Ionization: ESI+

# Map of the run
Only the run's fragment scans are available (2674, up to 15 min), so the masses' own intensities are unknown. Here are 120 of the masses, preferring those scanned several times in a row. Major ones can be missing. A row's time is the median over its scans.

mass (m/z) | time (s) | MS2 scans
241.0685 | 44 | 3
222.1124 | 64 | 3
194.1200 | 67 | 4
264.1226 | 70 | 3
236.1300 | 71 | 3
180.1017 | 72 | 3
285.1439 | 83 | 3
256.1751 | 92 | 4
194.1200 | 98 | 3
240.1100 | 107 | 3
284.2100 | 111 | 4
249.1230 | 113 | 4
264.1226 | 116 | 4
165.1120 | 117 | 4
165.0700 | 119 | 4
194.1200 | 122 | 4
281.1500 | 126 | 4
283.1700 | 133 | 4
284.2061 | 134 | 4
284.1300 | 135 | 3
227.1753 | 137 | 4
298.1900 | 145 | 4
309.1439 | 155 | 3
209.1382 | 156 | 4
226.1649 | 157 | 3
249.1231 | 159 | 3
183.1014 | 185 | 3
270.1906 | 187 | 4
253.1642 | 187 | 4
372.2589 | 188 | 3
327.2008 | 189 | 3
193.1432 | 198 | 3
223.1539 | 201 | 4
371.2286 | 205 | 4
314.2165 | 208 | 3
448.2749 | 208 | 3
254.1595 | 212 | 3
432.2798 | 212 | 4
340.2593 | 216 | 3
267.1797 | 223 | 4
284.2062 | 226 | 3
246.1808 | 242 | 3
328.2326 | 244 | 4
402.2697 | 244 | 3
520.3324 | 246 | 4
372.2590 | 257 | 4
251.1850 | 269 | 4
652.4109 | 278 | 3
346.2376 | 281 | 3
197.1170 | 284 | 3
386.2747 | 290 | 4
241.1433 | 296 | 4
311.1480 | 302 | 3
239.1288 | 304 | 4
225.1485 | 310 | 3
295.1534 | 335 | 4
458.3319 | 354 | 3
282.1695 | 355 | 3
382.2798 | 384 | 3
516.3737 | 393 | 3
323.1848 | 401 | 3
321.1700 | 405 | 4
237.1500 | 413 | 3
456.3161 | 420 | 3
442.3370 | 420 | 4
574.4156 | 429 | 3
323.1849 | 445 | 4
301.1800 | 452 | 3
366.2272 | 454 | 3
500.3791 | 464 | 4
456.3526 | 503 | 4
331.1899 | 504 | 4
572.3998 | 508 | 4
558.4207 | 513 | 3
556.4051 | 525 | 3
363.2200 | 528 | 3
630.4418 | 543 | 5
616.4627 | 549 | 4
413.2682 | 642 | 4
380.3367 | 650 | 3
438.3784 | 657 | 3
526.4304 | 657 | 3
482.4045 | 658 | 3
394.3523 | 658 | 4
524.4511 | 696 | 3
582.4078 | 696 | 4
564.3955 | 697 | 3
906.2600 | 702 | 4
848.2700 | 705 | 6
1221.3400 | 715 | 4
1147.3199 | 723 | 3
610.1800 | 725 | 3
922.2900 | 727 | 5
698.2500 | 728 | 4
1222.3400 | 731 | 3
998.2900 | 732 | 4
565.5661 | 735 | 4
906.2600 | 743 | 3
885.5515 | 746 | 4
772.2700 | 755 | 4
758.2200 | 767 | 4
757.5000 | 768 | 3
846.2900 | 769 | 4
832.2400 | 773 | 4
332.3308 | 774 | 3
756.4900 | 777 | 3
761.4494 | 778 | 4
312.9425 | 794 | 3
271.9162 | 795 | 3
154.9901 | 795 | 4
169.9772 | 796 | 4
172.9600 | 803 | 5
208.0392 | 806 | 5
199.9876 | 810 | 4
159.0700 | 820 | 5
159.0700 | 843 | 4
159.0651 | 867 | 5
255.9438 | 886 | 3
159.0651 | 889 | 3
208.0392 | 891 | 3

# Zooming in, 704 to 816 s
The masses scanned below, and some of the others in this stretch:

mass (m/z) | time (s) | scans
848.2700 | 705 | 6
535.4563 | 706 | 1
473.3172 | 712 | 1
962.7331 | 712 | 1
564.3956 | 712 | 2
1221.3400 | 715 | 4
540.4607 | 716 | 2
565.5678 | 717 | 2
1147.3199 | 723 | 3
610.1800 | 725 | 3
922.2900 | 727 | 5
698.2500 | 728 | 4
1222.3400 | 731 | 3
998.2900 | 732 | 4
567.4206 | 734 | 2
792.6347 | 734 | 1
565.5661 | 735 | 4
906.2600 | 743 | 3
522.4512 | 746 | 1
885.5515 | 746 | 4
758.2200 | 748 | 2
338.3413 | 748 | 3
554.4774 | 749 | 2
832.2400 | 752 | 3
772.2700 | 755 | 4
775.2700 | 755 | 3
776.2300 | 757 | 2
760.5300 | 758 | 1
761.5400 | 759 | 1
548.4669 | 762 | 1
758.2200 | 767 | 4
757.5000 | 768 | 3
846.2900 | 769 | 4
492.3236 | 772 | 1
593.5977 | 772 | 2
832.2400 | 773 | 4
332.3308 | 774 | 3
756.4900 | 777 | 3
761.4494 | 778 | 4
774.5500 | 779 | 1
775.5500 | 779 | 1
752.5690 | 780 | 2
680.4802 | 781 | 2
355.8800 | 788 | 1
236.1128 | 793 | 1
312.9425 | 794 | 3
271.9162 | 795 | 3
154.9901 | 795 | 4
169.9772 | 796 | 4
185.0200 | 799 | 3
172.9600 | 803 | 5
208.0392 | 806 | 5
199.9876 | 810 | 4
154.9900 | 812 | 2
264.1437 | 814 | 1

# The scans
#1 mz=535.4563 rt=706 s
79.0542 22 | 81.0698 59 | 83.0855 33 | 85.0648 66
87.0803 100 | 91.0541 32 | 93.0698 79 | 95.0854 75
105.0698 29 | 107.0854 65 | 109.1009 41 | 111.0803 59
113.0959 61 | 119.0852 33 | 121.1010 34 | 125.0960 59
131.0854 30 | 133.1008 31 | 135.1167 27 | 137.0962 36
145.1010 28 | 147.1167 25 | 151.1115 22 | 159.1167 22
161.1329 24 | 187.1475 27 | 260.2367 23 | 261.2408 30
Ranked ion formulas (unconfirmed): C30H63O7+, score 0.75. If right, neutral C30H62O7, [M+H]+. Under C30H63O7+: fragments: 187.1475 C14H19+, 161.1329 C12H17+, 151.1115 C10H15O+, 147.1167 C11H15+, 137.0962 C9H13O+, 135.1167 C10H15+, 131.0854 C10H11+, 125.0960 C8H13O+, 119.0852 C9H11+, 113.0959 C7H13O+, 111.0803 C7H11O+, 109.1009 C8H13+, 107.0854 C8H11+, 105.0698 C8H9+, 95.0854 C7H11+, 93.0698 C7H9+, 91.0541 C7H7+, 87.0803 C5H11O+, 85.0648 C5H9O+, 83.0855 C6H11+, 81.0698 C6H9+, 79.0542 C6H7+. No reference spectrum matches.

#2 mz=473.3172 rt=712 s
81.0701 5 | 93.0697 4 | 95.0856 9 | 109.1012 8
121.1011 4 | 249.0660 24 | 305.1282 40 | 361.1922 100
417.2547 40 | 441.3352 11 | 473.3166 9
Ion C29H46O3P+, likely [M+H]+ of C29H45O3P; structure open.
Structure candidates for C29H45O3P [M+H]+, most likely first: 0.25 CC(C)(C)c1ccc(OP(C)(=O)Oc2ccc(C(C)(C)C)cc2C(C)(C)C)c(C(C)(C)C)c1 | 0.14 bis(2,4-ditert-butylphenyl) methyl phosphite, COP(Oc1ccc(C(C)(C)C)cc1C(C)(C)C)Oc1ccc(C(C)(C)C)cc1C(C)(C)C | 0.11 Cc1cc(C(C)(C)C)c(OP(O)Oc2ccc(C(C)(C)C)cc2C(C)(C)C)c(C(C)(C)C)c1 | 0.50 other
Peaks: 81.0701: C6H9+ | 93.0697: C7H9+ | 95.0856: C7H11+ | 109.1012: C8H13+ | 361.1922: C21H30O3P+ (loss of C8H16) | 417.2547: C25H38O3P+ (loss of C4H8) | 473.3166: C29H46O3P+ (precursor)

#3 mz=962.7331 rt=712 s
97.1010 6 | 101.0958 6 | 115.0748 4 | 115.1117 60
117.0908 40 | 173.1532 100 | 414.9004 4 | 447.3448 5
Ion formula probably C49H104NO16+.
Structure candidates for C49H100O16 [M+NH4]+, most likely first: 0.13 CCCCOCC(C)OCC(C)OCC(C)OCC(C)OCC(C)OCC(C)OCC(C)OCC(C)OCC(C)OCC(C)OCC(C)OCC(C)OCC(C)OCC(C)OCC(C)O (in silico) | 0.87 other
Peaks: 97.1010: C7H13+ | 101.0958: C6H13O+ | 115.0748: C6H11O2+ | 115.1117: C7H15O+ | 117.0908: C6H13O2+ | 173.1532: C10H21O2+ | 447.3448: C28H47O4+

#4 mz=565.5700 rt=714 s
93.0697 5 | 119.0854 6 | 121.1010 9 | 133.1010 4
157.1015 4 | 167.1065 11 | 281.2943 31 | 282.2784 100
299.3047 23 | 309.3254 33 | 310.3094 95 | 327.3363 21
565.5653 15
Low-mass fragments fit 167.1065 C10H15O2+, 119.0854 C9H11+, 93.0697 C7H9+. Formula: undetermined. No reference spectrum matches.

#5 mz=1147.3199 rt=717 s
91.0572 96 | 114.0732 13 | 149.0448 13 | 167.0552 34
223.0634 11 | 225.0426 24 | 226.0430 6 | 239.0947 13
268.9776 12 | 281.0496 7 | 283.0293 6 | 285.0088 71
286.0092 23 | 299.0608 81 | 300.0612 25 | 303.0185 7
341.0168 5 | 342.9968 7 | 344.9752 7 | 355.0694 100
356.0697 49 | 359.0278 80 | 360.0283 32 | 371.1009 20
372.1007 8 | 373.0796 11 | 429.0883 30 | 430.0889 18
Reads as siloxane background ion.

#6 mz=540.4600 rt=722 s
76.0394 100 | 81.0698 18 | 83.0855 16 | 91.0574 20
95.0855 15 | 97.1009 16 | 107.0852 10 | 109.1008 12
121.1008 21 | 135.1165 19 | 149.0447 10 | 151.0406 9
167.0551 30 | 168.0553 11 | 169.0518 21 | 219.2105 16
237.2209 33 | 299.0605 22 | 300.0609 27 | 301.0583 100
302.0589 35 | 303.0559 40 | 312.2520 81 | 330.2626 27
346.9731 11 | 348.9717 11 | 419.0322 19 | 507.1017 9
Ion C32H62NO5+, likely [M+H]+ of C32H61NO5; structure open. Class: Carboxylic acids and derivatives.
Structure candidates for C32H61NO5 [M+H]+, most likely first: 0.09 CC(C)CCCCCCCCCCC(=O)OC(CCCCCCCCCCC(C)C)CC(=O)NCC(=O)O | 0.07 CCCCCCCCCCCCCC(=O)OC(CCCCCCCCCCCCC)CC(=O)NCC(=O)O (in silico) | 0.84 other
Peaks: 76.0394: C2H6NO2+ | 81.0698: C6H9+ | 83.0855: C6H11+ | 95.0855: C7H11+ | 97.1009: C7H13+ | 107.0852: C8H11+ | 109.1008: C8H13+ | 135.1165: C10H15+ | 149.0447: C5H9O5+ | 219.2105: C16H27+ | 237.2209: C16H29O+ | 312.2520: C18H34NO3+ | 330.2626: C18H36NO4+

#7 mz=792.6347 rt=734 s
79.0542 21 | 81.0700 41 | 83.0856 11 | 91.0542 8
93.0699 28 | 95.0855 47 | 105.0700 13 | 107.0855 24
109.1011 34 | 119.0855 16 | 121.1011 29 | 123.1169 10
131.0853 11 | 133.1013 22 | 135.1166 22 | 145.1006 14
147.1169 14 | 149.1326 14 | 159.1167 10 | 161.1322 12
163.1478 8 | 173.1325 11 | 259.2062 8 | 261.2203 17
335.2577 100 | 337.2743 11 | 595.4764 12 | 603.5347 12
Ion formula probably C47H86NO8+.
Peaks: 79.0542: C6H7+ | 81.0700: C6H9+ | 83.0856: C6H11+ | 91.0542: C7H7+ | 93.0699: C7H9+ | 95.0855: C7H11+ | 105.0700: C8H9+ | 107.0855: C8H11+ | 109.1011: C8H13+ | 119.0855: C9H11+ | 123.1169: C9H15+ | 131.0853: C10H11+ | 135.1166: C10H15+ | 147.1169: C11H15+ | 149.1326: C11H17+ | 161.1322: C12H17+ | 163.1478: C12H19+ | 173.1325: C13H17+ | 259.2062: C18H27O+ | 261.2203: C18H29O+ | 335.2577: C21H35O3+ | 603.5347: C39H71O4+ (loss of C8H15NO4)

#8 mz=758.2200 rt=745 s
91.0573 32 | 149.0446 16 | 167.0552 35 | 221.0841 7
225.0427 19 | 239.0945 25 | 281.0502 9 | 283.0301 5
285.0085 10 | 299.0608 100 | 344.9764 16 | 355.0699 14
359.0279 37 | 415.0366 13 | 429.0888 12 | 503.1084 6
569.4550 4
Reads as siloxane background ion.

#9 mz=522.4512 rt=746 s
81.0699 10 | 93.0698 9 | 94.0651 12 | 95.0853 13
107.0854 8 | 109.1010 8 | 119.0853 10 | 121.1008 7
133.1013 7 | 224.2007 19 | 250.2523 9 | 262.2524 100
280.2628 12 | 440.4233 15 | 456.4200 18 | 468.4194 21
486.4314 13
Ion C32H60NO4+, likely [M+H]+ of C32H59NO4; structure open.
Peaks: 81.0699: C6H9+ | 93.0698: C7H9+ | 94.0651: C6H8N+ | 95.0853: C7H11+ | 107.0854: C8H11+ | 109.1010: C8H13+ | 119.0853: C9H11+ | 224.2007: C14H26NO+ | 250.2523: C17H32N+ | 262.2524: C18H32N+ | 280.2628: C18H34NO+ | 440.4233: C31H54N+ | 456.4200: C31H54NO+ | 468.4194: C32H54NO+ (loss of 3 H2O)

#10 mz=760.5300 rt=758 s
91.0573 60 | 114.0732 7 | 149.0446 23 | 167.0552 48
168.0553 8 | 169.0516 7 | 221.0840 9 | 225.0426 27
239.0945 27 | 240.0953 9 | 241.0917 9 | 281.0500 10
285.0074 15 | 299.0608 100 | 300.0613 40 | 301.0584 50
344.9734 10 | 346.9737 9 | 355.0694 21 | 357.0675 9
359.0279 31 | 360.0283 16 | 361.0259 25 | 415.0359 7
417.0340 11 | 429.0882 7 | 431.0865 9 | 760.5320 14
Low-mass fragments fit 168.0553 C10H6N3+, 149.0446 C5H9O5+. Formula: undetermined. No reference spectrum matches.

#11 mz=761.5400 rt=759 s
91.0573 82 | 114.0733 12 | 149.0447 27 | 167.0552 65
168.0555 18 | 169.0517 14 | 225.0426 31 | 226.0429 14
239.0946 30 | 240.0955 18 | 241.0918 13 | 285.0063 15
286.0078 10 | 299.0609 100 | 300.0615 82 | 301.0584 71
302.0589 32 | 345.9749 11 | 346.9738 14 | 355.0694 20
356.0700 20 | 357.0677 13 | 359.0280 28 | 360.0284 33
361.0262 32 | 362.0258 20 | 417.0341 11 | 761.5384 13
Low-mass fragments fit 168.0555 C10H6N3+, 149.0447 C5H9O5+. Formula: undetermined. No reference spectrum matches.

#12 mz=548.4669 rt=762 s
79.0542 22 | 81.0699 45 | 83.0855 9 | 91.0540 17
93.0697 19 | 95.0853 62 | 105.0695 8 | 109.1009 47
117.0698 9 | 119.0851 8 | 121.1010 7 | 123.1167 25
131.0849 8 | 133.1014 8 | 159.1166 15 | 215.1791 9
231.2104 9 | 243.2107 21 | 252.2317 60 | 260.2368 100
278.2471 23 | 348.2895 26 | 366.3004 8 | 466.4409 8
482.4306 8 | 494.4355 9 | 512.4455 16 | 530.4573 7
Tentatively the lipid Cer 34:4;O3 (C34H61NO4, [M+H]+).
Peaks: 79.0542: C6H7+ | 81.0699: C6H9+ | 83.0855: C6H11+ | 91.0540: C7H7+ | 93.0697: C7H9+ | 95.0853: C7H11+ | 105.0695: C8H9+ | 109.1009: C8H13+ | 117.0698: C9H9+ | 119.0851: C9H11+ | 123.1167: C9H15+ | 131.0849: C10H11+ | 215.1791: C16H23+ | 231.2104: C17H27+ | 243.2107: C18H27+ | 252.2317: C16H30NO+ | 260.2368: C18H30N+ | 278.2471: C18H32NO+ | 348.2895: C22H38NO2+ | 366.3004: C22H40NO3+ (loss of C12H22O) | 466.4409: C33H56N+ | 494.4355: C34H56NO+ (loss of 3 H2O) | 512.4455: C34H58NO2+ (loss of 2 H2O) | 530.4573: C34H60NO3+ (loss of H2O)

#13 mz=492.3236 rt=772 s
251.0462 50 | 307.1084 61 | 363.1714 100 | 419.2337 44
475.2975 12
[M+NH4]+ of C28H43O4P; best candidate, uncertain: bis(2,4-ditert-butylphenyl) hydrogen phosphate, CC(C)(C)c1ccc(OP(=O)(O)Oc2ccc(C(C)(C)C)cc2C(C)(C)C)c(C(C)(C)C)c1. Class: Organic phosphoric acids and derivatives.
Structure candidates for C28H43O4P [M+NH4]+, most likely first: 0.64 bis(2,4-ditert-butylphenyl) hydrogen phosphate, CC(C)(C)c1ccc(OP(=O)(O)Oc2ccc(C(C)(C)C)cc2C(C)(C)C)c(C(C)(C)C)c1 | 0.04 bis(2,6-ditert-butylphenyl) hydrogen phosphate, CC(C)(C)c1cccc(C(C)(C)C)c1OP(=O)(O)Oc1c(C(C)(C)C)cccc1C(C)(C)C | 0.03 bis(3,5-ditert-butylphenyl) hydrogen phosphate, CC(C)(C)c1cc(OP(=O)(O)Oc2cc(C(C)(C)C)cc(C(C)(C)C)c2)cc(C(C)(C)C)c1 | 0.29 other
Peaks: 251.0462: C12H12O4P+ | 307.1084: C16H20O4P+ (loss of C12H27N) | 363.1714: C20H28O4P+ (loss of C8H19N) | 419.2337: C24H36O4P+ (loss of C4H11N) | 475.2975: C28H44O4P+ (loss of NH3)

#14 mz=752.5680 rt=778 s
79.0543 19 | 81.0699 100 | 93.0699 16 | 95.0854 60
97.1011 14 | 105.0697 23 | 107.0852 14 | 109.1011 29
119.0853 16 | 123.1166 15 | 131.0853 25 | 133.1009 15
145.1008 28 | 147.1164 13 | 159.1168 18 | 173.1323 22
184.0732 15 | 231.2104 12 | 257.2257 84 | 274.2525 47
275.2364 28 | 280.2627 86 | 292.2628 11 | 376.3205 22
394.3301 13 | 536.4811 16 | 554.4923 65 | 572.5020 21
Tentatively the lipid HexCer 37:4;O3 (C43H77NO9, [M+H]+). This scan alone may not settle the call.
Peaks: 79.0543: C6H7+ | 81.0699: C6H9+ | 93.0699: C7H9+ | 95.0854: C7H11+ | 97.1011: C7H13+ | 105.0697: C8H9+ | 107.0852: C8H11+ | 109.1011: C8H13+ | 119.0853: C9H11+ | 123.1166: C9H15+ | 131.0853: C10H11+ | 147.1164: C11H15+ | 173.1323: C13H17+ | 231.2104: C17H27+ | 257.2257: C19H29+ | 274.2525: C19H32N+ | 275.2364: C19H31O+ | 280.2627: C18H34NO+ | 292.2628: C19H34NO+ | 376.3205: C24H42NO2+ | 394.3301: C24H44NO3+ | 554.4923: C37H64NO2+ (loss of C6H14O7) | 572.5020: C37H66NO3+ (loss of C6H12O6)

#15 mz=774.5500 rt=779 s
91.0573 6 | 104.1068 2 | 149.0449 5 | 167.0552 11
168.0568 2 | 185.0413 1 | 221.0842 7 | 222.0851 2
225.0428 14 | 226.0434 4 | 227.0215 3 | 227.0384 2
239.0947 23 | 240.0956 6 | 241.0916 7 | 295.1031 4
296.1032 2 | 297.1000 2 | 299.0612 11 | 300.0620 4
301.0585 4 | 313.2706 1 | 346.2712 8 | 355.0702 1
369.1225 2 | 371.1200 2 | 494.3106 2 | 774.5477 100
Comes out with scan 14, and together they fit one molecule, C43H77NO9, as [M+H]+ there and [M+Na]+ here. That would make the ion C43H77NNaO9+.

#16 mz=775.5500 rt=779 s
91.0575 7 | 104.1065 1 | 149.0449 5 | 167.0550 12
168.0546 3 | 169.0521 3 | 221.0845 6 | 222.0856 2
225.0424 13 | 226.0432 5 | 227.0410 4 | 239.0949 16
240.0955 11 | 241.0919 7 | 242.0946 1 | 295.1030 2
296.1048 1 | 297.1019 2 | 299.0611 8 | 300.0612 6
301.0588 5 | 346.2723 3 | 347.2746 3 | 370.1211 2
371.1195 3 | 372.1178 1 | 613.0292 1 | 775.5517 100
Low-mass fragments fit 104.1065 C5H14NO+. Formula: undetermined. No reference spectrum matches.

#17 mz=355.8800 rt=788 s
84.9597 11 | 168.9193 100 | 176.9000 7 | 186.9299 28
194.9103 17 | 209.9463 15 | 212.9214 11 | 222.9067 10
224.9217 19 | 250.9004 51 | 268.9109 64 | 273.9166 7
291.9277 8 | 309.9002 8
Reads as inorganic or metal-containing ion.

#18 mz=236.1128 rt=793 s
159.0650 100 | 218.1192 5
[M+NH4]+ of C9H14O6, probably triacetin, CC(=O)OCC(COC(C)=O)OC(C)=O.
Structure candidates for C9H14O6 [M+NH4]+, most likely first: 0.80 triacetin, CC(=O)OCC(COC(C)=O)OC(C)=O | 0.04 1,1-diacetyloxypropan-2-yl acetate, CC(=O)OC(C)C(OC(C)=O)OC(C)=O | 0.16 other
Peaks: 159.0650: C7H11O4+ (loss of C2H7NO2)

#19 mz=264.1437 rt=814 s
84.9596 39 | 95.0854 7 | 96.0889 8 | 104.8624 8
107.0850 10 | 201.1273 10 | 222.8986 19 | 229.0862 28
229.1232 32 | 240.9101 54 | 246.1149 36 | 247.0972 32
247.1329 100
Low-mass fragments fit 95.0854 C7H11+. Formula: undetermined. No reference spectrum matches.

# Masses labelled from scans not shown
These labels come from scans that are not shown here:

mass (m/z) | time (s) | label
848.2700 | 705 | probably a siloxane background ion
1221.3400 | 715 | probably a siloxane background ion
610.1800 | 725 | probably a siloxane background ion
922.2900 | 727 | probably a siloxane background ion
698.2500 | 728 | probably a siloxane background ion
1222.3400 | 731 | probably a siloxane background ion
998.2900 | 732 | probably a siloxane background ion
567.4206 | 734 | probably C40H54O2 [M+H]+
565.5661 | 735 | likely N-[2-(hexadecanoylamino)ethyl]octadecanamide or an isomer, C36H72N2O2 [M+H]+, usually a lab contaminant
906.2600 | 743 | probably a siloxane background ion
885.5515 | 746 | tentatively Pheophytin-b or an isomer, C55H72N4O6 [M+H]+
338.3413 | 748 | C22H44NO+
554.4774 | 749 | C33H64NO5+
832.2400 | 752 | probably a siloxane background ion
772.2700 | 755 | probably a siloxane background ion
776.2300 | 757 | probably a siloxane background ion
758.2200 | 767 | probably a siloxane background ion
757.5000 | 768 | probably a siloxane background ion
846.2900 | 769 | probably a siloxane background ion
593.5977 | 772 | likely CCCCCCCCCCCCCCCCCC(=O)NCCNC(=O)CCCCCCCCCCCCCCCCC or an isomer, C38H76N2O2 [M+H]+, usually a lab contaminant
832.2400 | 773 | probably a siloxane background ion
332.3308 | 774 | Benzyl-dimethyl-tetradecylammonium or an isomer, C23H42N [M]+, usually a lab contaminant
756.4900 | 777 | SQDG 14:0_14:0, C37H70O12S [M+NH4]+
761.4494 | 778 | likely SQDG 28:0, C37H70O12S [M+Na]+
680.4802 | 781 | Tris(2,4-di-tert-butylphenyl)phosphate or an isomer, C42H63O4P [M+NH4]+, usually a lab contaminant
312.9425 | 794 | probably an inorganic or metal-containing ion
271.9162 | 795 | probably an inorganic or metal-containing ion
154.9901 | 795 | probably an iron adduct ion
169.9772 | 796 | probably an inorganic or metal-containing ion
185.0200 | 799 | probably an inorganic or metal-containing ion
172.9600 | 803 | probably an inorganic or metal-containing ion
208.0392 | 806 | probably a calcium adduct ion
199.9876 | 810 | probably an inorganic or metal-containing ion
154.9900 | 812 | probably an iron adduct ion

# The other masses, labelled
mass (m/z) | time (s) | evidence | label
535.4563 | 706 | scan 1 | unknown
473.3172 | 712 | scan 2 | probably C29H45O3P [M+H]+
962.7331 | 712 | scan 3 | tentatively C49H104NO16+
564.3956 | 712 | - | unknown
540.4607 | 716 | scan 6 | probably C32H61NO5 [M+H]+
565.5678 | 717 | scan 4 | unknown
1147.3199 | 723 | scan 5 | probably a siloxane background ion
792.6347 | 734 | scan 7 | tentatively C47H86NO8+
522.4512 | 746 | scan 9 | probably C32H59NO4 [M+H]+
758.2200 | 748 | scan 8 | probably a siloxane background ion
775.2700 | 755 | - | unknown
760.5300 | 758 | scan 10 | unknown
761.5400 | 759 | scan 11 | unknown
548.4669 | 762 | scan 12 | tentatively Cer 34:4;O3, C34H61NO4 [M+H]+
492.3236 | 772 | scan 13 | tentatively bis(2,4-ditert-butylphenyl) hydrogen phosphate, C28H43O4P [M+NH4]+, usually a lab contaminant
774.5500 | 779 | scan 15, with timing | probably [M+Na]+ of the molecule that gives 752.5690 (tentatively HexCer 37:4;O3)
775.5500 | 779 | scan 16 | unknown
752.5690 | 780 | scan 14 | tentatively HexCer 37:4;O3, C43H77NO9 [M+H]+
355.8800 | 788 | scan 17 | probably an inorganic or metal-containing ion
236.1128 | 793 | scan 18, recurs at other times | likely triacetin, C9H14O6 [M+NH4]+ (perhaps background, or a peak's tail)
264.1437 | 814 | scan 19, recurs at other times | unknown (perhaps background, or a peak's tail)

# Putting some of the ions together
- At 780 s, 2 masses probably come from one molecule, tentatively HexCer 37:4;O3 (C43H77NO9): 752.5690 [M+H]+ and 774.5500 [M+Na]+.